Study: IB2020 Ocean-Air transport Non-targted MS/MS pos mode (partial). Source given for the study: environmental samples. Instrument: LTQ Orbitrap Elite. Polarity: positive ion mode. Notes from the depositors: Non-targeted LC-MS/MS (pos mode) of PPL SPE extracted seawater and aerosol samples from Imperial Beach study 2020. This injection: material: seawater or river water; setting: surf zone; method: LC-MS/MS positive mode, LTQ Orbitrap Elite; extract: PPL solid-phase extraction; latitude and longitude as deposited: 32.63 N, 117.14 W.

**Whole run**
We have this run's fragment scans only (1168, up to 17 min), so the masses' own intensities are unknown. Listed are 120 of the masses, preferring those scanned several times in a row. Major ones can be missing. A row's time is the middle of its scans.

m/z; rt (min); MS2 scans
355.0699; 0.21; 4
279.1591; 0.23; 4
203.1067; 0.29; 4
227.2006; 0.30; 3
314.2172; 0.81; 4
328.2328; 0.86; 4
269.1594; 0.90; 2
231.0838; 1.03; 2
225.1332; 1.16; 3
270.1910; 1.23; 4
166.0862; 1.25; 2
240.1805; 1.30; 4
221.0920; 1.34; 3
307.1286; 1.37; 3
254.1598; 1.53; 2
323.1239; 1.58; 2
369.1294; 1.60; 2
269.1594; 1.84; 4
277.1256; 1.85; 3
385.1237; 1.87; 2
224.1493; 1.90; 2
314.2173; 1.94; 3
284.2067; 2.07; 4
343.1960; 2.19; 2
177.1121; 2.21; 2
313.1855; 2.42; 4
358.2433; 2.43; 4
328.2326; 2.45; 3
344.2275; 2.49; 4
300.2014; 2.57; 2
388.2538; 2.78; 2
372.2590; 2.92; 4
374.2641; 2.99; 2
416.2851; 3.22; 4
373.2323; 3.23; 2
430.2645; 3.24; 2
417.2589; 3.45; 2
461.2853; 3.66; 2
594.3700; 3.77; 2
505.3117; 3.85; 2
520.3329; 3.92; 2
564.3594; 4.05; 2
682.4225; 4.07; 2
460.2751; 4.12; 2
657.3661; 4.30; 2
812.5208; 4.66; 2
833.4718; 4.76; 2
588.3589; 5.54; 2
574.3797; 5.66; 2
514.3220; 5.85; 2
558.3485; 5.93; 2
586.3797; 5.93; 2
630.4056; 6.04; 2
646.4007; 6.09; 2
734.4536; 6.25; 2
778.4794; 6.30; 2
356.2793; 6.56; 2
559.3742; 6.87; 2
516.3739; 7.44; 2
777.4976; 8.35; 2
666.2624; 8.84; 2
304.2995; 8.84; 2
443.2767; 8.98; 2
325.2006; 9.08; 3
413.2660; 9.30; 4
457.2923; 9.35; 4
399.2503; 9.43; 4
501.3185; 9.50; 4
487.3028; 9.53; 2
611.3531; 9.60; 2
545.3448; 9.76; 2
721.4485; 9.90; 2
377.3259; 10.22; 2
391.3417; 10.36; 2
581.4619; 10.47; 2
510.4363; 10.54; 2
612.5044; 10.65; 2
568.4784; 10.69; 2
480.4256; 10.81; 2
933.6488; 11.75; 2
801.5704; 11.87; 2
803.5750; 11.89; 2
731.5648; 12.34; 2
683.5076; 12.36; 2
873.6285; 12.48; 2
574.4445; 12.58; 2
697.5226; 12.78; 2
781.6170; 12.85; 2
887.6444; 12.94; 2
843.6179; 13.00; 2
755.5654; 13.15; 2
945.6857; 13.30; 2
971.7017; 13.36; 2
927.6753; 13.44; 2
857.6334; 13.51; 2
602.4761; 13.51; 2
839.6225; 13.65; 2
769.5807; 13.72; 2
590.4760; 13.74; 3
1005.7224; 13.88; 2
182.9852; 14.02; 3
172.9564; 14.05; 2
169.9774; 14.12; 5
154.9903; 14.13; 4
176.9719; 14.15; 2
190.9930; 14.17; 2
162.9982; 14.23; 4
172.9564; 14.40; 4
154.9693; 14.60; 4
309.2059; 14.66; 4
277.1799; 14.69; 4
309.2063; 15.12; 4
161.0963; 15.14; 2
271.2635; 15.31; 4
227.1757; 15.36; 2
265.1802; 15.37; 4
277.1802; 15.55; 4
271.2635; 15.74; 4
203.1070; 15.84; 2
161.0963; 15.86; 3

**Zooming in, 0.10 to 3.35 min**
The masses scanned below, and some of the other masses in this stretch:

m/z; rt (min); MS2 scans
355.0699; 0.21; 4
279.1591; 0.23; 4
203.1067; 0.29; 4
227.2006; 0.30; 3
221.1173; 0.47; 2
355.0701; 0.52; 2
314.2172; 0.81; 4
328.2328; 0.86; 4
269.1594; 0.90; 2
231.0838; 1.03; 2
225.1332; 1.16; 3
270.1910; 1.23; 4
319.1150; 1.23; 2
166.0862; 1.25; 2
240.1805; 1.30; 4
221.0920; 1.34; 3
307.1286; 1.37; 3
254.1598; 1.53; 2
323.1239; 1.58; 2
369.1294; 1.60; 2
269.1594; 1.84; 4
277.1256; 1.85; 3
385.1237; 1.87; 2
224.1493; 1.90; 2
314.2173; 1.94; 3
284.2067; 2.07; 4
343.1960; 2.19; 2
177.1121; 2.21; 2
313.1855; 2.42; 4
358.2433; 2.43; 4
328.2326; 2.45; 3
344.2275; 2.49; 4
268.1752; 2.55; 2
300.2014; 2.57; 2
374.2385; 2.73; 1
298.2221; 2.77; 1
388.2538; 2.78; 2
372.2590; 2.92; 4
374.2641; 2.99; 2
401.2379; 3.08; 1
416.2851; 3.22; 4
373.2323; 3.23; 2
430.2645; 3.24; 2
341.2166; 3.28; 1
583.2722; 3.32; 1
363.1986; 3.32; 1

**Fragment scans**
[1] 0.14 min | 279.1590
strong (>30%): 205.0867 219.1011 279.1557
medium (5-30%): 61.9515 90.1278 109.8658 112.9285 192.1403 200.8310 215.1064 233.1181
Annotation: Ion formula probably C16H23O4+.

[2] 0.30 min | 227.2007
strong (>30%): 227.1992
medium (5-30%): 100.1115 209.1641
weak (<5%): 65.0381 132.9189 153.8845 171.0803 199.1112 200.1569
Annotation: No confident formula. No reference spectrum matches.

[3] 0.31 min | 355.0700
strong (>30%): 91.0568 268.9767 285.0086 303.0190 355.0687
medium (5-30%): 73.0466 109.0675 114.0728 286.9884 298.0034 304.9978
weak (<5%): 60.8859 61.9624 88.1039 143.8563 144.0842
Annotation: Likely siloxane background ion. This scan alone may not settle the call. Estimated probability 0.93.

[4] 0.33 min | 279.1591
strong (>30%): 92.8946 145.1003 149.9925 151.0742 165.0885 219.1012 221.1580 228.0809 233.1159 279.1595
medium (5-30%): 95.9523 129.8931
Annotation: The ion is C16H23O4+.

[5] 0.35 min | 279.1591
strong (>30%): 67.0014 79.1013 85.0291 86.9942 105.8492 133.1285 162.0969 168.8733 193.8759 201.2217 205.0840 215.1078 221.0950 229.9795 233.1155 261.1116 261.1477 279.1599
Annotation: Ion formula probably C16H23O4+.

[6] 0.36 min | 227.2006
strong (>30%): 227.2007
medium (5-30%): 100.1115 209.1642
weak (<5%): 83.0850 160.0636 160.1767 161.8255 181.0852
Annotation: Ion formula probably C14H27O2+. This spectrum alone may not be enough to confirm it.

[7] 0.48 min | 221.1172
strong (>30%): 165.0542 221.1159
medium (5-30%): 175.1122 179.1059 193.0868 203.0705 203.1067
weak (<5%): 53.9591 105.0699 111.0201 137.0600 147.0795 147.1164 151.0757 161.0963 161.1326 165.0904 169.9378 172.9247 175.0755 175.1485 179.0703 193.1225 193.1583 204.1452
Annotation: Likely formula C13H16O3 ([M+H]+, ion C13H17O3+). Estimated probability 0.78.
Peak assignments: 105.0699 C8H9+ (loss of C5H8O3); 137.0600 C8H9O2+ (loss of C5H8O); 147.0795 C10H11O+ (loss of C3H6O2); 147.1164 C11H15+ (loss of C2H2O3); 151.0757 C9H11O2+ (loss of C4H6O); 161.0963 C11H13O+ (loss of C2H4O2); 165.0542 C9H9O3+ (loss of C4H8); 165.0904 C10H13O2+ (loss of C3H4O); 175.0755 C11H11O2+ (loss of C2H6O); 179.0703 C10H11O3+ (loss of C3H6); 179.1059 C11H15O2+ (loss of C2H2O); 193.1225 C12H17O2+ (loss of CO); 203.1067 C13H15O2+ (loss of H2O); 221.1159 C13H17O3+ (precursor)

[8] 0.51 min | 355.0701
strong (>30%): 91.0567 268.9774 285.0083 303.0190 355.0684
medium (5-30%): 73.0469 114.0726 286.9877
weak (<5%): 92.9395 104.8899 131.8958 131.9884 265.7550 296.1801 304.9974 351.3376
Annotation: Likely siloxane background ion. This scan alone may not settle the call. Estimated probability 0.93.

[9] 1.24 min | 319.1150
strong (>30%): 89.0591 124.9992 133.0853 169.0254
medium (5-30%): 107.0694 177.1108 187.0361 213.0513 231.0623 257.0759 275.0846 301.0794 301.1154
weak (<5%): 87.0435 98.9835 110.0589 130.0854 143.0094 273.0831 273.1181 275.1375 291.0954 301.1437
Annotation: Likely formula C10H23O9P ([M+H]+, ion C10H24O9P+). Estimated probability 0.97. Class: Organic phosphoric acids and derivatives.
Ranked candidates for C10H23O9P [M+H]+: O=P(O)(O)OCCOCCOCCOCCOCCO (in silico) (0.22); something else (0.78)
Peak assignments: 89.0591 C4H9O2+; 107.0694 C4H11O3+; 124.9992 C2H6O4P+ (loss of C8H18O5); 169.0254 C4H10O5P+ (loss of C6H14O4); 177.1108 C8H17O4+ (loss of C2H7O5P); 187.0361 C4H12O6P+ (loss of C6H12O3); 213.0513 C6H14O6P+ (loss of C4H10O3); 231.0623 C6H16O7P+ (loss of C4H8O2)

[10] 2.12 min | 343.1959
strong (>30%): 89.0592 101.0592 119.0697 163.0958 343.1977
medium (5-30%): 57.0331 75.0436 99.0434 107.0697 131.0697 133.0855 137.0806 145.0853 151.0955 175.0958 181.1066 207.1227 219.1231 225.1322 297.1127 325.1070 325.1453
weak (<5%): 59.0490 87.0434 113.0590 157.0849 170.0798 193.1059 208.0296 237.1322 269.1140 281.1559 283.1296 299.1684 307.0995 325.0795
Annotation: Likely formula C14H30O9 ([M+H]+, ion C14H31O9+). Estimated probability 0.99.
Peak assignments: 57.0331 C3H5O+; 59.0490 C3H7O+; 75.0436 C3H7O2+; 89.0592 C4H9O2+; 99.0434 C5H7O2+; 101.0592 C5H9O2+; 107.0697 C4H11O3+; 119.0697 C5H11O3+; 131.0697 C6H11O3+; 137.0806 C5H13O4+; 145.0853 C7H13O3+; 151.0955 C6H15O4+ (loss of C8H16O5); 163.0958 C7H15O4+ (loss of C7H16O5); 175.0958 C8H15O4+; 181.1066 C7H17O5+ (loss of C7H14O4); 207.1227 C9H19O5+ (loss of C5H12O4); 225.1322 C9H21O6+ (loss of C5H10O3); 299.1684 C12H27O8+ (loss of C2H4O); 343.1977 C14H31O9+ (precursor)

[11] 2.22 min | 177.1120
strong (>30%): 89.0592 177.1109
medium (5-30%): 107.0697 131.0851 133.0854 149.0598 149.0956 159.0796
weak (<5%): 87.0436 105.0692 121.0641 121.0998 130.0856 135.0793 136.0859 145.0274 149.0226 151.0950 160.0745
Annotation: The ion is C8H17O4+. Estimated probability 1.00.
Peak assignments: 89.0592 C4H9O2+ (loss of C4H8O2); 107.0697 C4H11O3+ (loss of C4H6O); 151.0950 C6H15O4+ (loss of C2H2); 177.1109 C8H17O4+ (precursor)

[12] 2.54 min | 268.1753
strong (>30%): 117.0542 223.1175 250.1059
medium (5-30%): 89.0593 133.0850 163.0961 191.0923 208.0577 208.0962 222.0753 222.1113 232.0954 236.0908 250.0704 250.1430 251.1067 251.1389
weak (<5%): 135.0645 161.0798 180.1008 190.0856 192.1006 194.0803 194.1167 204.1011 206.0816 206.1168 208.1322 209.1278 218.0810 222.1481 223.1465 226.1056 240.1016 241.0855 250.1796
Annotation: Likely formula C11H22O6 ([M+NH4]+, ion C11H26NO6+). Estimated probability 0.94.
Ranked candidates for C11H22O6 [M+NH4]+: methyl 2-[2-[2-(2-ethoxyethoxy)ethoxy]ethoxy]acetate, CCOCCOCCOCCOCC(=O)OC (0.11); something else (0.89)
Peak assignments: 89.0593 C4H9O2+ (loss of C7H17NO4); 117.0542 C5H9O3+; 135.0645 C5H11O4+ (loss of C6H15NO2); 163.0961 C7H15O4+ (loss of C4H11NO2); 223.1175 C9H19O6+ (loss of C2H7N)

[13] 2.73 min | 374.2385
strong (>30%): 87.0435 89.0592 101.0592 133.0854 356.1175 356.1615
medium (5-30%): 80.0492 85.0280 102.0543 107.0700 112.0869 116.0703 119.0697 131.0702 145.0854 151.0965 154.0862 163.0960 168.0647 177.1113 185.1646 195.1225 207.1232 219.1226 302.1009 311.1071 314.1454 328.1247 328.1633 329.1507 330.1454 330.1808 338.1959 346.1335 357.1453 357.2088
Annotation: Likely formula C15H32O9 ([M+NH4]+, ion C15H36NO9+). Estimated probability 0.96. Class: Glycerolipids.
Ranked candidates for C15H32O9 [M+NH4]+: 1,3-bis[2-[2-(2-hydroxyethoxy)ethoxy]ethoxy]propan-2-ol, OCCOCCOCCOCC(O)COCCOCCOCCO (0.15); OCCOCCOCCOCCOCC(O)COCCOCCO (in silico) (0.09); OCCOCCOCCOCCOCCOCCOCC(O)CO (0.04); something else (0.72)
Peak assignments: 85.0280 C4H5O2+; 87.0435 C4H7O2+; 89.0592 C4H9O2+; 101.0592 C5H9O2+; 107.0700 C4H11O3+; 119.0697 C5H11O3+; 131.0702 C6H11O3+; 145.0854 C7H13O3+; 151.0965 C6H15O4+; 154.0862 C8H12NO2+; 163.0960 C7H15O4+; 168.0647 C8H10NO3+; 177.1113 C8H17O4+; 195.1225 C8H19O5+ (loss of C7H17NO4)

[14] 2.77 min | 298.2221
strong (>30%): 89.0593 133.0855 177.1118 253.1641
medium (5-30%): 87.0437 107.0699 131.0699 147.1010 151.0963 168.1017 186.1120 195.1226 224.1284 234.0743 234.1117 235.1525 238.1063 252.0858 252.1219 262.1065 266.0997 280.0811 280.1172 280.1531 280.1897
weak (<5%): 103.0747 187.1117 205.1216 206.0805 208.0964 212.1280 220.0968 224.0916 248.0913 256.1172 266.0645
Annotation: Likely formula C13H28O6 ([M+NH4]+, ion C13H32NO6+). Estimated probability 0.91. Class: Organooxygen compounds.
Peak assignments: 87.0437 C4H7O2+; 89.0593 C4H9O2+; 107.0699 C4H11O3+ (loss of C9H21NO3); 131.0699 C6H11O3+; 147.1010 C7H15O3+; 151.0963 C6H15O4+ (loss of C7H17NO2); 195.1226 C8H19O5+ (loss of C5H13NO); 235.1525 C11H23O5+; 253.1641 C11H25O6+ (loss of C2H7N)

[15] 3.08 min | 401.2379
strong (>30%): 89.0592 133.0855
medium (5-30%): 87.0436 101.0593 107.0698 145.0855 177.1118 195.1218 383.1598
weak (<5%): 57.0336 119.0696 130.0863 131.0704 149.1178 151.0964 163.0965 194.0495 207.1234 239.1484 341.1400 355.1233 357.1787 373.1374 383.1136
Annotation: Likely formula C17H36O10 ([M+H]+, ion C17H37O10+). Estimated probability 0.97.
Ranked candidates for C17H36O10 [M+H]+: OCCOCCOCCOCCOCC(O)COCCOCCOCCO (in silico) (0.08); OCCOCCOCCOCCOCC(CO)OCCOCCOCCO (in silico) (0.03); something else (0.89)
Peak assignments: 87.0436 C4H7O2+; 89.0592 C4H9O2+; 101.0593 C5H9O2+; 107.0698 C4H11O3+; 119.0696 C5H11O3+; 145.0855 C7H13O3+; 177.1118 C8H17O4+; 195.1218 C8H19O5+; 239.1484 C10H23O6+ (loss of C7H14O4)

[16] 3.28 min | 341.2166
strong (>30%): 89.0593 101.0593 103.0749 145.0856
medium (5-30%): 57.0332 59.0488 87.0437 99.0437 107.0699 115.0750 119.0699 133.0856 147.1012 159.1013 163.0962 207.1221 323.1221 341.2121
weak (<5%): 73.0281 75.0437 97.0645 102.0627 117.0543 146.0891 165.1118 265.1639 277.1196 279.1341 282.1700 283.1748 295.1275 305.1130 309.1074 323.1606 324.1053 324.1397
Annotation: Likely formula C15H32O8 ([M+H]+, ion C15H33O8+). Estimated probability 0.99.
Peak assignments: 57.0332 C3H5O+; 59.0488 C3H7O+; 73.0281 C3H5O2+; 75.0437 C3H7O2+; 87.0437 C4H7O2+; 89.0593 C4H9O2+; 99.0437 C5H7O2+; 101.0593 C5H9O2+; 103.0749 C5H11O2+; 107.0699 C4H11O3+; 115.0750 C6H11O2+; 119.0699 C5H11O3+; 145.0856 C7H13O3+; 147.1012 C7H15O3+ (loss of C8H18O5); 159.1013 C8H15O3+; 163.0962 C7H15O4+ (loss of C8H18O4); 165.1118 C7H17O4+ (loss of C8H16O4); 207.1221 C9H19O5+ (loss of C6H14O3); 341.2121 C15H33O8+ (precursor)

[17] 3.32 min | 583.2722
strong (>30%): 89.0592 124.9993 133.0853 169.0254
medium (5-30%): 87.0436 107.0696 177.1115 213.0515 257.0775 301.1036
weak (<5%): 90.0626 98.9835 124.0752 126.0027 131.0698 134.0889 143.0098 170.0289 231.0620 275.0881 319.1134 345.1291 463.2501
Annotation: Likely formula C22H47O15P ([M+H]+, ion C22H48O15P+). Estimated probability 0.94. Class: Organic phosphoric acids and derivatives.
Ranked candidates for C22H47O15P [M+H]+: O=P(O)(O)OCCOCCOCCOCCOCCOCCOCCOCCOCCOCCOCCO (in silico) (0.20); something else (0.80)
Peak assignments: 87.0436 C4H7O2+; 89.0592 C4H9O2+; 107.0696 C4H11O3+; 124.9993 C2H6O4P+; 143.0098 C2H8O5P+; 169.0254 C4H10O5P+; 177.1115 C8H17O4+; 213.0515 C6H14O6P+; 257.0775 C8H18O7P+; 301.1036 C10H22O8P+

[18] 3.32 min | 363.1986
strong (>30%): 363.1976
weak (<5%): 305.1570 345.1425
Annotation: Comes out with scan 16, and together they fit one molecule, C15H32O8, as [M+H]+ there and [M+Na]+ here. That would make the ion C15H32NaO8+.

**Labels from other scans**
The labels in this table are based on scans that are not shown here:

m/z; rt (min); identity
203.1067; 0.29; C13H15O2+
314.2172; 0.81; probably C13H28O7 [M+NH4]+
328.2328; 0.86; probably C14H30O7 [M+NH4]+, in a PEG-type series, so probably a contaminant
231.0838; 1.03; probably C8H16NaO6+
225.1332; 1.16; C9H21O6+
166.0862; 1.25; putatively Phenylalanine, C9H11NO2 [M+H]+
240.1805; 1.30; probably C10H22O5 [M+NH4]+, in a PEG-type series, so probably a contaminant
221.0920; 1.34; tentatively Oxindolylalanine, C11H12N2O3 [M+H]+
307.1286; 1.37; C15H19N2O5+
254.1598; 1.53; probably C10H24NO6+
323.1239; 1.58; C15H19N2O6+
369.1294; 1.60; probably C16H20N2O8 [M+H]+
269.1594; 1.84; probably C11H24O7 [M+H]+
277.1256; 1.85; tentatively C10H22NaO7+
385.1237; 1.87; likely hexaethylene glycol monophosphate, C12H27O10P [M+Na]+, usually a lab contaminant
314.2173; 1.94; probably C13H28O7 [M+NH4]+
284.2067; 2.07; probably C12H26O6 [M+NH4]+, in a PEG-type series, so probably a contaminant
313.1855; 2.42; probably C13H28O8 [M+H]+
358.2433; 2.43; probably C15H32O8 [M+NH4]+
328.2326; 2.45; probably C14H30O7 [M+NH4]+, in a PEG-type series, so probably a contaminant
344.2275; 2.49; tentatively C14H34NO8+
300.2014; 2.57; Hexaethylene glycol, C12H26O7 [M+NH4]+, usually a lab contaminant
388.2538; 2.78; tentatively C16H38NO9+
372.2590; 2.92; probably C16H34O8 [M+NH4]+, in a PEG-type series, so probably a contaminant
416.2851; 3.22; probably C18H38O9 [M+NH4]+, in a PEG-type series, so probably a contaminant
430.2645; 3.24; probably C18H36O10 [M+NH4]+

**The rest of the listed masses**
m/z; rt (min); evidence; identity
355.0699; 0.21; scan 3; probably a siloxane background ion
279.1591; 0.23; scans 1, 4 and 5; tentatively C16H23O4+
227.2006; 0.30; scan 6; tentatively C14H27O2+
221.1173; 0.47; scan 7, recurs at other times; probably C13H16O3 [M+H]+ (perhaps background, or a peak's tail)
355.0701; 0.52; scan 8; probably a siloxane background ion
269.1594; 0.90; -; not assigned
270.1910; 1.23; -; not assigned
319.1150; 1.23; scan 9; probably C10H23O9P [M+H]+
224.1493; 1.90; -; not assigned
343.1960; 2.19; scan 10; probably C14H30O9 [M+H]+
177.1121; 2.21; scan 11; C8H17O4+
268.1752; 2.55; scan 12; probably C11H22O6 [M+NH4]+
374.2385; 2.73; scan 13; probably C15H32O9 [M+NH4]+
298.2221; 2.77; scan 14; probably C13H28O6 [M+NH4]+
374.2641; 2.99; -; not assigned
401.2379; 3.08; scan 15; probably C17H36O10 [M+H]+
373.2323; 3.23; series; likely an ethoxylated polymer, one of a series with steps of C2H4O
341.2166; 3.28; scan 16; probably C15H32O8 [M+H]+
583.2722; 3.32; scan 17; probably C22H47O15P [M+H]+
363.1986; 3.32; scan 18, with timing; probably [M+Na]+ of the molecule that gives 341.2166 (C15H32O8)

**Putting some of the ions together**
- At 3.28 min, 2 masses probably come from one molecule, C15H32O8: 341.2166 [M+H]+ and 363.1986 [M+Na]+.